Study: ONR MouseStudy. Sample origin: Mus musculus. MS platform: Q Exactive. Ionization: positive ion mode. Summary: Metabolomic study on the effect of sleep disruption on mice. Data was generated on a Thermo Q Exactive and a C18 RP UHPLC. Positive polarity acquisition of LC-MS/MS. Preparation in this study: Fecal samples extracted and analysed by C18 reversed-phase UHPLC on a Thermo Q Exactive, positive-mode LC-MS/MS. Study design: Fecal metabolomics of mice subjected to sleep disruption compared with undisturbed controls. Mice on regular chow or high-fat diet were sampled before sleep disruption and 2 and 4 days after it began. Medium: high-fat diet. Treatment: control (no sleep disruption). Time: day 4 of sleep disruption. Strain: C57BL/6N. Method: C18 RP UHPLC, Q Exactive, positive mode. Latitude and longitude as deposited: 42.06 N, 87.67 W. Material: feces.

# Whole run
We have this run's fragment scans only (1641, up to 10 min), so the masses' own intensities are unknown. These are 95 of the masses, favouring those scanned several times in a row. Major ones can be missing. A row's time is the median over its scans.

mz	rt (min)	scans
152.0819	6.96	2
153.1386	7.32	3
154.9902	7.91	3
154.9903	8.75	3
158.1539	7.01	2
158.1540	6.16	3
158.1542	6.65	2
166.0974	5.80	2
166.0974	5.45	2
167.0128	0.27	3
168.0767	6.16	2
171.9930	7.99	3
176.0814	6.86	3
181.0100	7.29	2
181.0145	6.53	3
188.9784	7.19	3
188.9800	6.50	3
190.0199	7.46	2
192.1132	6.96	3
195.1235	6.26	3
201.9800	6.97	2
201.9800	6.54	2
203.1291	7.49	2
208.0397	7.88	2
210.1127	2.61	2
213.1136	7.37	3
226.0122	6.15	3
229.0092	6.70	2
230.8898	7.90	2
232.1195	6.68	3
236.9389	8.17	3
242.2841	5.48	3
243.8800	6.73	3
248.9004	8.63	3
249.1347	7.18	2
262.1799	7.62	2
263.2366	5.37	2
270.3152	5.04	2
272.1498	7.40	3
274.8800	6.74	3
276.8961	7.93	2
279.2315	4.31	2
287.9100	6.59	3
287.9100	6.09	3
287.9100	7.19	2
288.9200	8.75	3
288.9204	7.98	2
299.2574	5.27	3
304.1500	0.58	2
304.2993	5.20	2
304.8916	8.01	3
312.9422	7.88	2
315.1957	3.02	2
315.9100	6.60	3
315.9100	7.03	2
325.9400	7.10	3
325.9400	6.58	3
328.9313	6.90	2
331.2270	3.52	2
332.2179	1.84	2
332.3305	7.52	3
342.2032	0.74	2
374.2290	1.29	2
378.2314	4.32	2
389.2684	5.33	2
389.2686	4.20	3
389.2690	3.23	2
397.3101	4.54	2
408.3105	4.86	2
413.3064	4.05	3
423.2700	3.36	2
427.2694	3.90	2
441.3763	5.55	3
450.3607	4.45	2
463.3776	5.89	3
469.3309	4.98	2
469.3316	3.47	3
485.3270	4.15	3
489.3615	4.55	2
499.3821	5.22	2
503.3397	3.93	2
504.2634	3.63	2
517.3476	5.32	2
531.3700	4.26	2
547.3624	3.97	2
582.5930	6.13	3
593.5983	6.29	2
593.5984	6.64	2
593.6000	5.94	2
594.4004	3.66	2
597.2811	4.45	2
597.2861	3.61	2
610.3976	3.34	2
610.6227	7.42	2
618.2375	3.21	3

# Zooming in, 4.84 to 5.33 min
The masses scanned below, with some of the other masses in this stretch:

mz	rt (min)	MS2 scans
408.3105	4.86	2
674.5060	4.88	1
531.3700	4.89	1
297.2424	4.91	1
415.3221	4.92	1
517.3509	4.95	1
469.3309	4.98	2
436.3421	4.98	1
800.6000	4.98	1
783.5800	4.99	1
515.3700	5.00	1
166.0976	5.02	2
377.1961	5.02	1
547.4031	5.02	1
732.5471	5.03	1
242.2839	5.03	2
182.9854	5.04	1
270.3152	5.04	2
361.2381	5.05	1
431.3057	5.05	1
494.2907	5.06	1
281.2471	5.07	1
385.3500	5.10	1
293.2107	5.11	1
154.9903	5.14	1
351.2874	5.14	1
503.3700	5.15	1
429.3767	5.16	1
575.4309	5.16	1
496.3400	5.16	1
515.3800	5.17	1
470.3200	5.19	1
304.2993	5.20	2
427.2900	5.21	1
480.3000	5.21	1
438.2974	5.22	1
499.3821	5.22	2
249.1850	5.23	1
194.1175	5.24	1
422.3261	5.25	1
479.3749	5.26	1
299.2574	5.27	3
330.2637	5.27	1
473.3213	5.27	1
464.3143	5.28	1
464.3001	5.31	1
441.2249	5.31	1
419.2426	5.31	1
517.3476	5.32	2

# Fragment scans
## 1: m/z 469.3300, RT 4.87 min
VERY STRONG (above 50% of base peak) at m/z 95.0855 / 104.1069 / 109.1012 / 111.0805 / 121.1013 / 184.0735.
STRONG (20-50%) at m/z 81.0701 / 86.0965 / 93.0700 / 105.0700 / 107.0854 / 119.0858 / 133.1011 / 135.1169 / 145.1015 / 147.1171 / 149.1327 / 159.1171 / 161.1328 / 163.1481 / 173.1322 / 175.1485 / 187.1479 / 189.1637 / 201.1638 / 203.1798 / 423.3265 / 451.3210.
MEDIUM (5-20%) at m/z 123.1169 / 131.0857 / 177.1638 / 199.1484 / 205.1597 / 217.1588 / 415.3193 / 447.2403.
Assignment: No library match. No confident formula. Mass differences fit H2O to 451.3210, CH2O2 to 423.3265. Small ions: 173.1322 C13H17+, 163.1481 C12H19+, 161.1328 C12H17+, 159.1171 C12H15+, 149.1327 C11H17+, 147.1171 C11H15+, 145.1015 C11H13+, 135.1169 C10H15+, 133.1011 C10H13+, 131.0857 C10H11+, 123.1169 C9H15+, 121.1013 C9H13+, 119.0858 C9H11+, 109.1012 C8H13+, 107.0854 C8H11+, 105.0700 C8H9+, 104.1069 C5H14NO+, 95.0855 C7H11+, 93.0700 C7H9+, 86.0965 C5H12N+, 81.0701 C6H9+.

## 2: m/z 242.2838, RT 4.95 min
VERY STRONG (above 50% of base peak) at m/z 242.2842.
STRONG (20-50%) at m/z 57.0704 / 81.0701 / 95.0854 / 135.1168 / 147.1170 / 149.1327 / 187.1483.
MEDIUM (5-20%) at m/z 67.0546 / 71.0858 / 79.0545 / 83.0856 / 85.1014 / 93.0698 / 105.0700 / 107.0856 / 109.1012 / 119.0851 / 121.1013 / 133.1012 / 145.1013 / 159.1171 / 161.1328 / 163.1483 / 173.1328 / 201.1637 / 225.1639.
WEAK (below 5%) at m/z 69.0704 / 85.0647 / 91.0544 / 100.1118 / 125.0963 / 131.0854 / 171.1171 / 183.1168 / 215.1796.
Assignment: Ion formula C16H36N+; adduct and structure open.

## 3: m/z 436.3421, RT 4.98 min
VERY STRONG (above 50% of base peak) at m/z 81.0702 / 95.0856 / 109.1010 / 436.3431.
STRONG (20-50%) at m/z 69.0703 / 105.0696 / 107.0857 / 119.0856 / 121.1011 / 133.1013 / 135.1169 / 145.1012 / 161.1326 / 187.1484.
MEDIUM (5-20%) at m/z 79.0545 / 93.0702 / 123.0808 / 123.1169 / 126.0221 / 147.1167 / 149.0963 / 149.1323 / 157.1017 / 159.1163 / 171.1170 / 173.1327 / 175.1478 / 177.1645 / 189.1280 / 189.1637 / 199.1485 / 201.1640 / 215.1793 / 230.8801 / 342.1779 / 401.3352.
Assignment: Ion formula C26H46NO4+; adduct and structure open. A better scan would help confirm this.
Peak assignments:
  69.0703 C5H9+
  79.0545 C6H7+
  81.0702 C6H9+
  93.0702 C7H9+
  95.0856 C7H11+
  105.0696 C8H9+
  107.0857 C8H11+
  109.1010 C8H13+
  119.0856 C9H11+
  121.1011 C9H13+
  123.0808 C8H11O+
  123.1169 C9H15+
  133.1013 C10H13+
  135.1169 C10H15+
  145.1012 C11H13+
  147.1167 C11H15+
  149.0963 C10H13O+
  149.1323 C11H17+
  157.1017 C12H13+
  159.1163 C12H15+
  161.1326 C12H17+
  171.1170 C13H15+
  173.1327 C13H17+
  175.1478 C13H19+
  177.1645 C13H21+
  187.1484 C14H19+
  189.1280 C13H17O+
  189.1637 C14H21+
  199.1485 C15H19+
  201.1640 C15H21+
  215.1793 C16H23+
  436.3431 C26H46NO4+ precursor

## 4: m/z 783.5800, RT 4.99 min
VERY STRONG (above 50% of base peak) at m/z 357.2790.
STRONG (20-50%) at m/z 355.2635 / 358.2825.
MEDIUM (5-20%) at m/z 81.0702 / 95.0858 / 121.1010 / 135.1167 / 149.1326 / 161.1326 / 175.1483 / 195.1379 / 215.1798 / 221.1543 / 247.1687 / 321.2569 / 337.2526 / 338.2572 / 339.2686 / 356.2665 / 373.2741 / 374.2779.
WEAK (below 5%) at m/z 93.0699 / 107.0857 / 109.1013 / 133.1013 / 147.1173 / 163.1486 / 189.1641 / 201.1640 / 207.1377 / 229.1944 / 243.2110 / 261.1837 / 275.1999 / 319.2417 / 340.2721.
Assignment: [M+H]+ of C48H78O8; a weak lead is CC(CCC(=O)O)C1CCC2C3C(O)CC4CC(OC(=O)CCC(C)C5CCC6C7C(O)CC8CC(O)CCC8(C)C7CC(O)C56C)CCC4(C)C3CCC12C or something close to it.
Peak assignments:
  81.0702 C6H9+
  95.0858 C7H11+
  107.0857 C8H11+
  121.1010 C9H13+
  135.1167 C10H15+
  147.1173 C11H15+
  149.1326 C11H17+
  161.1326 C12H17+
  175.1483 C13H19+
  189.1641 C14H21+
  195.1379 C12H19O2+
  215.1798 C16H23+
  221.1543 C14H21O2+
  229.1944 C17H25+
  247.1687 C16H23O2+
  261.1837 C17H25O2+
  321.2569 C24H33+
  337.2526 C24H33O+
  339.2686 C24H35O+
  355.2635 C24H35O2+
  357.2790 C24H37O2+
  373.2741 C24H37O3+
Possible structures for C48H78O8 [M+H]+ (probability):
  CC(CCC(=O)O)C1CCC2C3C(O)CC4CC(OC(=O)CCC(C)C5CCC6C7C(O)CC8CC(O)CCC8(C)C7CC(O)C56C)CCC4(C)C3CCC12C, p=38%
  CC(CCC(=O)OC1CCC2(C)C(C1)CC(O)C1C2CC(O)C2(C)C(C(C)CCC(=O)O)CCC12)C1CCC2C3CCC4CC(O)CCC4(C)C3CC(O)C12C, p=10%
  CC(CCC(=O)OC1CCC2(C)C(C1)CC(O)C1C2CC(O)C2(C)C(C(C)CCC(=O)O)CCC12)C1CCC2C3C(O)CC4CC(O)CCC4(C)C3CCC12C, p=7%
  other, p=45%

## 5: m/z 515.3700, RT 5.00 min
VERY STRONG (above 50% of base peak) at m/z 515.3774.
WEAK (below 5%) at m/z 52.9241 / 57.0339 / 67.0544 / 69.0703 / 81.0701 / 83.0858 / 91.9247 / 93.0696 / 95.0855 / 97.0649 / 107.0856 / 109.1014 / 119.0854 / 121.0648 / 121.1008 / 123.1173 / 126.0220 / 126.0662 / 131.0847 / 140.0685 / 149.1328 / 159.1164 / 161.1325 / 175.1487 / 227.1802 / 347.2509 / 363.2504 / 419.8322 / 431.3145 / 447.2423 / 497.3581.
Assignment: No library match. No confident formula. Mass differences fit H2O to 497.3581. Small ions: 161.1325 C12H17+, 159.1164 C12H15+, 149.1328 C11H17+, 123.1173 C9H15+, 121.1008 C9H13+, 119.0854 C9H11+, 109.1014 C8H13+, 107.0856 C8H11+, 95.0855 C7H11+, 93.0696 C7H9+, 83.0858 C6H11+, 81.0701 C6H9+, 69.0703 C5H9+, 67.0544 C5H7+, 57.0339 C3H5O+.

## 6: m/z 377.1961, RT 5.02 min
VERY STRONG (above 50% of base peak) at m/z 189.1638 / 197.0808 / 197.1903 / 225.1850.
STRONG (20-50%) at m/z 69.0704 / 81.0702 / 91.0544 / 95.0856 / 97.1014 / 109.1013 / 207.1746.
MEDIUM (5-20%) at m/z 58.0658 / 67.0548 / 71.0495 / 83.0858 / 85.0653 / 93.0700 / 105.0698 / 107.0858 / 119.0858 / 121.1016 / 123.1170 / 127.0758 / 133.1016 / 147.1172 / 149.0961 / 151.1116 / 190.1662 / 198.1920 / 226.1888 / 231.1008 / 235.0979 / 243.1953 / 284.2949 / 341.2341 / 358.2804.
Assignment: C21H29O6+; most likely C21H28O6 as [M+H]+. No structure assigned.
Peak assignments:
  67.0548 C5H7+
  69.0704 C5H9+
  71.0495 C4H7O+
  81.0702 C6H9+
  83.0858 C6H11+
  85.0653 C5H9O+
  91.0544 C7H7+
  93.0700 C7H9+
  95.0856 C7H11+
  97.1014 C7H13+
  105.0698 C8H9+
  107.0858 C8H11+
  109.1013 C8H13+
  119.0858 C9H11+
  121.1016 C9H13+
  123.1170 C9H15+
  127.0758 C7H11O2+
  133.1016 C10H13+
  147.1172 C11H15+
  149.0961 C10H13O+
  151.1116 C10H15O+
  189.1638 C14H21+
  197.0808 C10H13O4+
  197.1903 C13H25O+
  207.1746 C14H23O+
  225.1850 C14H25O2+
  231.1008 C14H15O3+
  235.0979 C13H15O4+

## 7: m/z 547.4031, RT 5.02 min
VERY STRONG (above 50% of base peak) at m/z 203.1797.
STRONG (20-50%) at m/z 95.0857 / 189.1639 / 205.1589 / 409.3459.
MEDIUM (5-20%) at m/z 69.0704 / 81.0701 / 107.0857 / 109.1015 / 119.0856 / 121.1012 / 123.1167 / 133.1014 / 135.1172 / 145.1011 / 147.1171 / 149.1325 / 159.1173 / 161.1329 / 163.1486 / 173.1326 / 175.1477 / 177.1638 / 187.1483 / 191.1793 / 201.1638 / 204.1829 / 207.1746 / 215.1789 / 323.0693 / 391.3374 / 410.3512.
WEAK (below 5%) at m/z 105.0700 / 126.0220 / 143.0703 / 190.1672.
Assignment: C33H55O6+; most likely C33H54O6 as [M+H]+. No structure assigned. A better scan would help confirm this.
Peak assignments:
  69.0704 C5H9+
  81.0701 C6H9+
  95.0857 C7H11+
  107.0857 C8H11+
  109.1015 C8H13+
  119.0856 C9H11+
  121.1012 C9H13+
  123.1167 C9H15+
  133.1014 C10H13+
  135.1172 C10H15+
  145.1011 C11H13+
  147.1171 C11H15+
  149.1325 C11H17+
  159.1173 C12H15+
  161.1329 C12H17+
  163.1486 C12H19+
  173.1326 C13H17+
  175.1477 C13H19+
  177.1638 C13H21+
  187.1483 C14H19+
  189.1639 C14H21+
  191.1793 C14H23+
  201.1638 C15H21+
  203.1797 C15H23+
  205.1589 C14H21O+
  207.1746 C14H23O+
  215.1789 C16H23+
  409.3459 C29H45O+

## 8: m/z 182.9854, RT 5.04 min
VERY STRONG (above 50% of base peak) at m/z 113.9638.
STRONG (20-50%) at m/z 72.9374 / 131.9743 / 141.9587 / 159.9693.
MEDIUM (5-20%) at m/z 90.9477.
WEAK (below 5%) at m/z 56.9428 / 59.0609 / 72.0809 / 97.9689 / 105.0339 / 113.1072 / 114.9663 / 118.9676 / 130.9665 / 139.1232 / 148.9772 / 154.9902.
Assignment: Reads as inorganic or metal-containing ion.

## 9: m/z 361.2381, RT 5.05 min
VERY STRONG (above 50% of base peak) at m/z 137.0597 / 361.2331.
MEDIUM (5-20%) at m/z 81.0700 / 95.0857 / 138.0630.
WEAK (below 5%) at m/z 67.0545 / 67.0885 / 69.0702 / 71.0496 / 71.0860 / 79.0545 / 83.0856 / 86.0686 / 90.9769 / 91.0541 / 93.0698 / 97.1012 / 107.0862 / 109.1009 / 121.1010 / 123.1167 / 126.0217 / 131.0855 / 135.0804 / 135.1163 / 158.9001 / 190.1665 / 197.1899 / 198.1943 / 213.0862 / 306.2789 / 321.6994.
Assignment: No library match. Formula candidates: C22H33O4+ 0.67. Assuming C22H33O4+: fragment formulas: 137.0597 C8H9O2+, 131.0855 C10H11+, 109.1009 C8H13+, 95.0857 C7H11+, 93.0698 C7H9+, 81.0700 C6H9+, 79.0545 C6H7+, 67.0545 C5H7+.

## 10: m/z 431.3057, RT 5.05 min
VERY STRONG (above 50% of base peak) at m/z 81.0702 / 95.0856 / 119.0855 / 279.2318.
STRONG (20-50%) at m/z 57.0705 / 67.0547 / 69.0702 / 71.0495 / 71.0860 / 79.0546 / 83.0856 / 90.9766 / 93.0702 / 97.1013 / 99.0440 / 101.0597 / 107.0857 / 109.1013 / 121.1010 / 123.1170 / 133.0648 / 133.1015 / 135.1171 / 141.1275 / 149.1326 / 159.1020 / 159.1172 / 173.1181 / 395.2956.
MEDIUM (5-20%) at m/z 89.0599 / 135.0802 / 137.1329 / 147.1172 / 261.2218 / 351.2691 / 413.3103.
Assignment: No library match. No confident formula. Small ions: 173.1181 C9H17O3+, 159.1172 C12H15+, 159.1020 C8H15O3+, 149.1326 C11H17+, 147.1172 C11H15+, 137.1329 C10H17+, 135.1171 C10H15+, 133.1015 C10H13+, 123.1170 C9H15+, 121.1010 C9H13+, 119.0855 C9H11+, 109.1013 C8H13+, 107.0857 C8H11+, 97.1013 C7H13+, 95.0856 C7H11+, 93.0702 C7H9+, 89.0599 C4H9O2+, 83.0856 C6H11+, 81.0702 C6H9+, 79.0546 C6H7+, 71.0860 C5H11+, 71.0495 C4H7O+, 69.0702 C5H9+, 67.0547 C5H7+, 57.0705 C4H9+.

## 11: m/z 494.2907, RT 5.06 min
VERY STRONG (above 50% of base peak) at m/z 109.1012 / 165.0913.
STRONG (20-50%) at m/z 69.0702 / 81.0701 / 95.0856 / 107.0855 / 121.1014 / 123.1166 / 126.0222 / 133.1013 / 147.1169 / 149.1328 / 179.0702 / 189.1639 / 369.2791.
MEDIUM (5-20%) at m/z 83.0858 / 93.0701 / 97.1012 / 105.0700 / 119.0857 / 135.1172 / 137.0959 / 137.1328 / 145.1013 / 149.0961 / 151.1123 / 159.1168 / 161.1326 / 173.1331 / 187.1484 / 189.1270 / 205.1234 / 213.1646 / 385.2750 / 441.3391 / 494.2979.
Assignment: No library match. Formula candidates: C30H40NO5+ 0.46; C27H44NO5S+ 0.12. Small ions: 173.1331 C13H17+, 161.1326 C12H17+, 159.1168 C12H15+, 151.1123 C10H15O+, 149.1328 C11H17+, 147.1169 C11H15+, 145.1013 C11H13+, 137.1328 C10H17+, 135.1172 C10H15+, 133.1013 C10H13+, 123.1166 C9H15+, 121.1014 C9H13+, 119.0857 C9H11+, 109.1012 C8H13+, 107.0855 C8H11+, 105.0700 C8H9+, 97.1012 C7H13+, 95.0856 C7H11+, 93.0701 C7H9+, 83.0858 C6H11+, 81.0701 C6H9+, 69.0702 C5H9+.

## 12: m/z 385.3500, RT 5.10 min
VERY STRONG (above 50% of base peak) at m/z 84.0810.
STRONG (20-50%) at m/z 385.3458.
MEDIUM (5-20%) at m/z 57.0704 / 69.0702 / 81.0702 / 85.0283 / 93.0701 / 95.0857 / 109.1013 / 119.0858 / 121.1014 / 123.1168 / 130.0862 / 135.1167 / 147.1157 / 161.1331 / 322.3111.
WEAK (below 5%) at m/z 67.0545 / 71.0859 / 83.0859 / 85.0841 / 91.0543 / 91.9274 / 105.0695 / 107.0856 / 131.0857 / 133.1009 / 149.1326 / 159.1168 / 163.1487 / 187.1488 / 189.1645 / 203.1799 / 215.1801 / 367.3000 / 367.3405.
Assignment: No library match. No confident formula. Small ions: 161.1331 C12H17+, 135.1167 C10H15+, 123.1168 C9H15+, 121.1014 C9H13+, 119.0858 C9H11+, 109.1013 C8H13+, 95.0857 C7H11+, 93.0701 C7H9+, 85.0283 C4H5O2+, 84.0810 C5H10N+, 81.0702 C6H9+, 69.0702 C5H9+, 57.0704 C4H9+.

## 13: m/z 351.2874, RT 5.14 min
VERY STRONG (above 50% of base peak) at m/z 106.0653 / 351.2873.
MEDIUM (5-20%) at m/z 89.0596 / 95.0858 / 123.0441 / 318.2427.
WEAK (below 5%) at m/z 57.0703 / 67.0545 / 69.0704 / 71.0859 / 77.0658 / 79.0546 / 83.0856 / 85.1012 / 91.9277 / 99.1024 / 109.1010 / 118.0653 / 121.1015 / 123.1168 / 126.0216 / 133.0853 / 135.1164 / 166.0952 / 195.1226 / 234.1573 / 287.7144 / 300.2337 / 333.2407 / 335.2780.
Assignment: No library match. No confident formula. Small ions: 109.1010 C8H13+, 106.0653 C7H8N+, 95.0858 C7H11+, 89.0596 C4H9O2+, 85.1012 C6H13+, 71.0859 C5H11+, 57.0703 C4H9+.

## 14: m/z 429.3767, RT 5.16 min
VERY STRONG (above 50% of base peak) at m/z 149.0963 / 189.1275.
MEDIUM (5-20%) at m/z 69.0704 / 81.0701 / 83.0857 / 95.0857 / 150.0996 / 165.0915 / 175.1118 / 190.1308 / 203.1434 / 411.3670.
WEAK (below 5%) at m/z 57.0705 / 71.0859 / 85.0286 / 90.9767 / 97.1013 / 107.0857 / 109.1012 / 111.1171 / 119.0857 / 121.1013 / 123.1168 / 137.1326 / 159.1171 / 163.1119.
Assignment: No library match. Formula candidates: C26H53O2S+ 0.33. Small ions: 95.0857 C7H11+, 83.0857 C6H11+, 81.0701 C6H9+, 69.0704 C5H9+.

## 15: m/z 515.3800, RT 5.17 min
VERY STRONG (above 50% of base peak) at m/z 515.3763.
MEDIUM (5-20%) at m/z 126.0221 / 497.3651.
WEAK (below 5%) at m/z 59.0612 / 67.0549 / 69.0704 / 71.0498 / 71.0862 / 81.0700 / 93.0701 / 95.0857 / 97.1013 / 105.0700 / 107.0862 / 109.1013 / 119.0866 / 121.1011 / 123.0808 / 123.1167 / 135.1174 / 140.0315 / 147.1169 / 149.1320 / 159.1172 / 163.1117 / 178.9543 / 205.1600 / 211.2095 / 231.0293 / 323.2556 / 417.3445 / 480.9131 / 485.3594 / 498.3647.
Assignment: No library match. No confident formula. Small ions: 159.1172 C12H15+, 149.1320 C11H17+, 147.1169 C11H15+, 135.1174 C10H15+, 123.1167 C9H15+, 123.0808 C8H11O+, 121.1011 C9H13+, 119.0866 C9H11+, 109.1013 C8H13+, 107.0862 C8H11+, 105.0700 C8H9+, 97.1013 C7H13+, 95.0857 C7H11+, 93.0701 C7H9+, 81.0700 C6H9+, 71.0862 C5H11+, 71.0498 C4H7O+, 69.0704 C5H9+, 67.0549 C5H7+, 59.0612 C2H7N2+.

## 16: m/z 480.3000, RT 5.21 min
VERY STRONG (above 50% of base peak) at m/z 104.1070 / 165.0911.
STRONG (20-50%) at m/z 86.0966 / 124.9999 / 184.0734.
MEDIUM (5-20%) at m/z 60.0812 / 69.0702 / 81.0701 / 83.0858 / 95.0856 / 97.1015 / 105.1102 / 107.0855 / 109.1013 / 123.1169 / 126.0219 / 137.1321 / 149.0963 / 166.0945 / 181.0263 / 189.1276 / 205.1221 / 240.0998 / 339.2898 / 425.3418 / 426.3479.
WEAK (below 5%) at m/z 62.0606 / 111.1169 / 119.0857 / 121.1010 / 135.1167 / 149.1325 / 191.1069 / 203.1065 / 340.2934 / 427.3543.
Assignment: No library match. No confident formula. Small ions: 137.1321 C10H17+, 123.1169 C9H15+, 109.1013 C8H13+, 107.0855 C8H11+, 104.1070 C5H14NO+, 97.1015 C7H13+, 95.0856 C7H11+, 86.0966 C5H12N+, 83.0858 C6H11+, 81.0701 C6H9+, 69.0702 C5H9+, 60.0812 C3H10N+.

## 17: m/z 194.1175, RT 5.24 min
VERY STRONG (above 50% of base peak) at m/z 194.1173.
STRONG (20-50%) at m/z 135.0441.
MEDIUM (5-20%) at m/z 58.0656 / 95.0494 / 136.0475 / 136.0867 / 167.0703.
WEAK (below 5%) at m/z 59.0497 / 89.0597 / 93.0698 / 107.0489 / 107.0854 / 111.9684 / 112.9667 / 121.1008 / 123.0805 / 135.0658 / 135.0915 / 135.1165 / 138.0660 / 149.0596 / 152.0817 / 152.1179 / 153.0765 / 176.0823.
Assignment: C11H16NO2+; most likely C11H15NO2 as [M+H]+. No structure assigned.
Peak assignments:
  58.0656 C3H8N+
  59.0497 C3H7O+
  95.0494 C6H7O+ loss of C5H9NO
  107.0489 C7H7O+ loss of C4H9NO
  135.0441 C8H7O2+ loss of C3H9N
  135.1165 C10H15+ loss of CHNO2
  149.0596 C9H9O2+ loss of C2H7N
  194.1173 C11H16NO2+ precursor
Possible structures for C11H16NO2 [M]+ (probability):
  (4-carboxyphenyl)methyl-trimethylazanium, C[N+](C)(C)Cc1ccc(C(=O)O)cc1, p=10%
  (3-carboxyphenyl)methyl-trimethylazanium, C[N+](C)(C)Cc1cccc(C(=O)O)c1, p=4%
  other, p=86%

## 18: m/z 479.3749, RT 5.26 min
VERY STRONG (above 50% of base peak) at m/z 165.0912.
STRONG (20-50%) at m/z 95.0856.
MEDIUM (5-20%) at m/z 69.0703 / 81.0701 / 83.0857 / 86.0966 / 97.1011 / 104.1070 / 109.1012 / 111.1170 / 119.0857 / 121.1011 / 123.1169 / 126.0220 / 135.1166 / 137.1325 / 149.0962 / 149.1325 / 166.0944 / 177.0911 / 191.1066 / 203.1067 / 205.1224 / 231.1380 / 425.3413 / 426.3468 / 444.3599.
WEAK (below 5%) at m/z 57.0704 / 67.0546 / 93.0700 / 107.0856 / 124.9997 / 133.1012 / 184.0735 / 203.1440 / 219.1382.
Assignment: [M+H]+ of C29H50O5; a weak lead is Cc1c(C)c2c(c(C)c1O)CCC(C)(CCCC(C)CCCC(C)(O)CCC(O)C(C)(C)O)O2 or something close to it.
Peak assignments:
  57.0704 C4H9+
  69.0703 C5H9+
  81.0701 C6H9+
  83.0857 C6H11+
  93.0700 C7H9+
  95.0856 C7H11+
  97.1011 C7H13+
  107.0856 C8H11+
  109.1012 C8H13+
  111.1170 C8H15+
  119.0857 C9H11+
  121.1011 C9H13+
  123.1169 C9H15+
  135.1166 C10H15+
  137.1325 C10H17+
  149.0962 C10H13O+
  149.1325 C11H17+
  165.0912 C10H13O2+
  177.0911 C11H13O2+
  191.1066 C12H15O2+
  203.1067 C13H15O2+
  205.1224 C13H17O2+
  231.1380 C15H19O2+
  425.3413 C29H45O2+ loss of 3 H2O
Possible structures for C29H50O5 [M+H]+ (probability):
  Cc1c(C)c2c(c(C)c1O)CCC(C)(CCCC(C)CCCC(C)(O)CCC(O)C(C)(C)O)O2, p=11%
  CCC(O)C(O)CCC(C)(O)CCCC(C)CCCC1(C)CCc2c(C)c(O)c(C)c(C)c2O1, p=6%
  Cc1c(C)c2c(c(C)c1O)CCC(C)(CCCC(CO)CCCC(CO)CCCC(C)CO)O2, p=4%
  other, p=79%

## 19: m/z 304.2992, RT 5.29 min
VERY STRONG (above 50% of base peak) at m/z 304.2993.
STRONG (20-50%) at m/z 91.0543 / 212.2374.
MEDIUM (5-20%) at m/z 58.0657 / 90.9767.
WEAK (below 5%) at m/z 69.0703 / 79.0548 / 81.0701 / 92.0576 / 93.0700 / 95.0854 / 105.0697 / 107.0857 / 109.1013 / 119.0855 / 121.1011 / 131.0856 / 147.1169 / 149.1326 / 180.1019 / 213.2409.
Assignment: [M]+ of C21H38N; probably Benzododecinium, CCCCCCCCCCCC[N+](C)(C)Cc1ccccc1 or a near isomer. Class: Benzene and substituted derivatives.
Peak assignments:
  58.0657 C3H8N+
  91.0543 C7H7+
  93.0700 C7H9+
  95.0854 C7H11+
  212.2374 C14H30N+ loss of C7H8
  304.2993 C21H38N+ precursor

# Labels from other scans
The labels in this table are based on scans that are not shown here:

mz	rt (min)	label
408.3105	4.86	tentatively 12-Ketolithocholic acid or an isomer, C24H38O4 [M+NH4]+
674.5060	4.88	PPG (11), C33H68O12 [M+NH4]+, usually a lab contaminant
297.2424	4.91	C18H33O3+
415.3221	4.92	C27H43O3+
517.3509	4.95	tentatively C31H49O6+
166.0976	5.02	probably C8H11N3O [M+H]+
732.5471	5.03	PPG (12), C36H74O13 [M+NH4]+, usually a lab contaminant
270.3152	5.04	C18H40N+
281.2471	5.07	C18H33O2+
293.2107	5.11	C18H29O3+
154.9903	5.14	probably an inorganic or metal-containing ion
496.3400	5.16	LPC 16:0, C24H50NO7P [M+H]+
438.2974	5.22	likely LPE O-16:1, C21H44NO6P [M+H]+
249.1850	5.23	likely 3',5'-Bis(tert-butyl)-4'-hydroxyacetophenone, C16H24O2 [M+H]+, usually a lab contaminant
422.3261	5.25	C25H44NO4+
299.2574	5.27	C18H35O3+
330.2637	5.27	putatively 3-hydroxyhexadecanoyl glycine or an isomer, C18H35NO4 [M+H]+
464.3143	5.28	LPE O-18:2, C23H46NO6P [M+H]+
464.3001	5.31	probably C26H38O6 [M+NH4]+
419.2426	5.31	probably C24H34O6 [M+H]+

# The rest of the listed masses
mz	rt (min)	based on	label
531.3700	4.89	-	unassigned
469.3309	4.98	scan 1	unassigned
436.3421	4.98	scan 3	probably C26H46NO4+
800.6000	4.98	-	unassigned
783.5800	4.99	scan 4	tentatively CC(CCC(=O)O)C1CCC2C3C(O)CC4CC(OC(=O)CCC(C)C5CCC6C7C(O)CC8CC(O)CCC8(C)C7CC(O)C56C)CCC4(C)C3CCC12C or an isomer, C48H78O8 [M+H]+
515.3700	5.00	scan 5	unassigned
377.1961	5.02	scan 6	probably C21H28O6 [M+H]+
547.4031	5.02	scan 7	probably C33H54O6 [M+H]+
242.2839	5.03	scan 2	probably C16H36N+
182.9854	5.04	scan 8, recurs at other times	probably an inorganic or metal-containing ion (perhaps background, or a peak's tail)
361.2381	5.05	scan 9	unassigned
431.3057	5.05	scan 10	unassigned
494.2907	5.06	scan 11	unassigned
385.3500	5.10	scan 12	unassigned
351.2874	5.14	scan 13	unassigned
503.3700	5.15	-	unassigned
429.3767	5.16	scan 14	unassigned
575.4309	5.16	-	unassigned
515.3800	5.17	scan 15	unassigned
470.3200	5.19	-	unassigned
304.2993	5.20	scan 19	likely Benzododecinium or an isomer, C21H38N [M]+, usually a lab contaminant
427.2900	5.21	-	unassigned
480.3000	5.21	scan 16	unassigned
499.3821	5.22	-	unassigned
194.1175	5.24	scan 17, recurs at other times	probably C11H15NO2 [M+H]+ (perhaps background, or a peak's tail)
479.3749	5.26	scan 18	tentatively Cc1c(C)c2c(c(C)c1O)CCC(C)(CCCC(C)CCCC(C)(O)CCC(O)C(C)(C)O)O2 or an isomer, C29H50O5 [M+H]+
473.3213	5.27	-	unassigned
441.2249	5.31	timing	probably [M+Na]+ of the molecule that gives 419.2426 (C24H34O6)
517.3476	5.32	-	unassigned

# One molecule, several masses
- At 5.31 min, 2 masses probably come from one molecule, C24H34O6: 419.2426 [M+H]+ and 441.2249 [M+Na]+.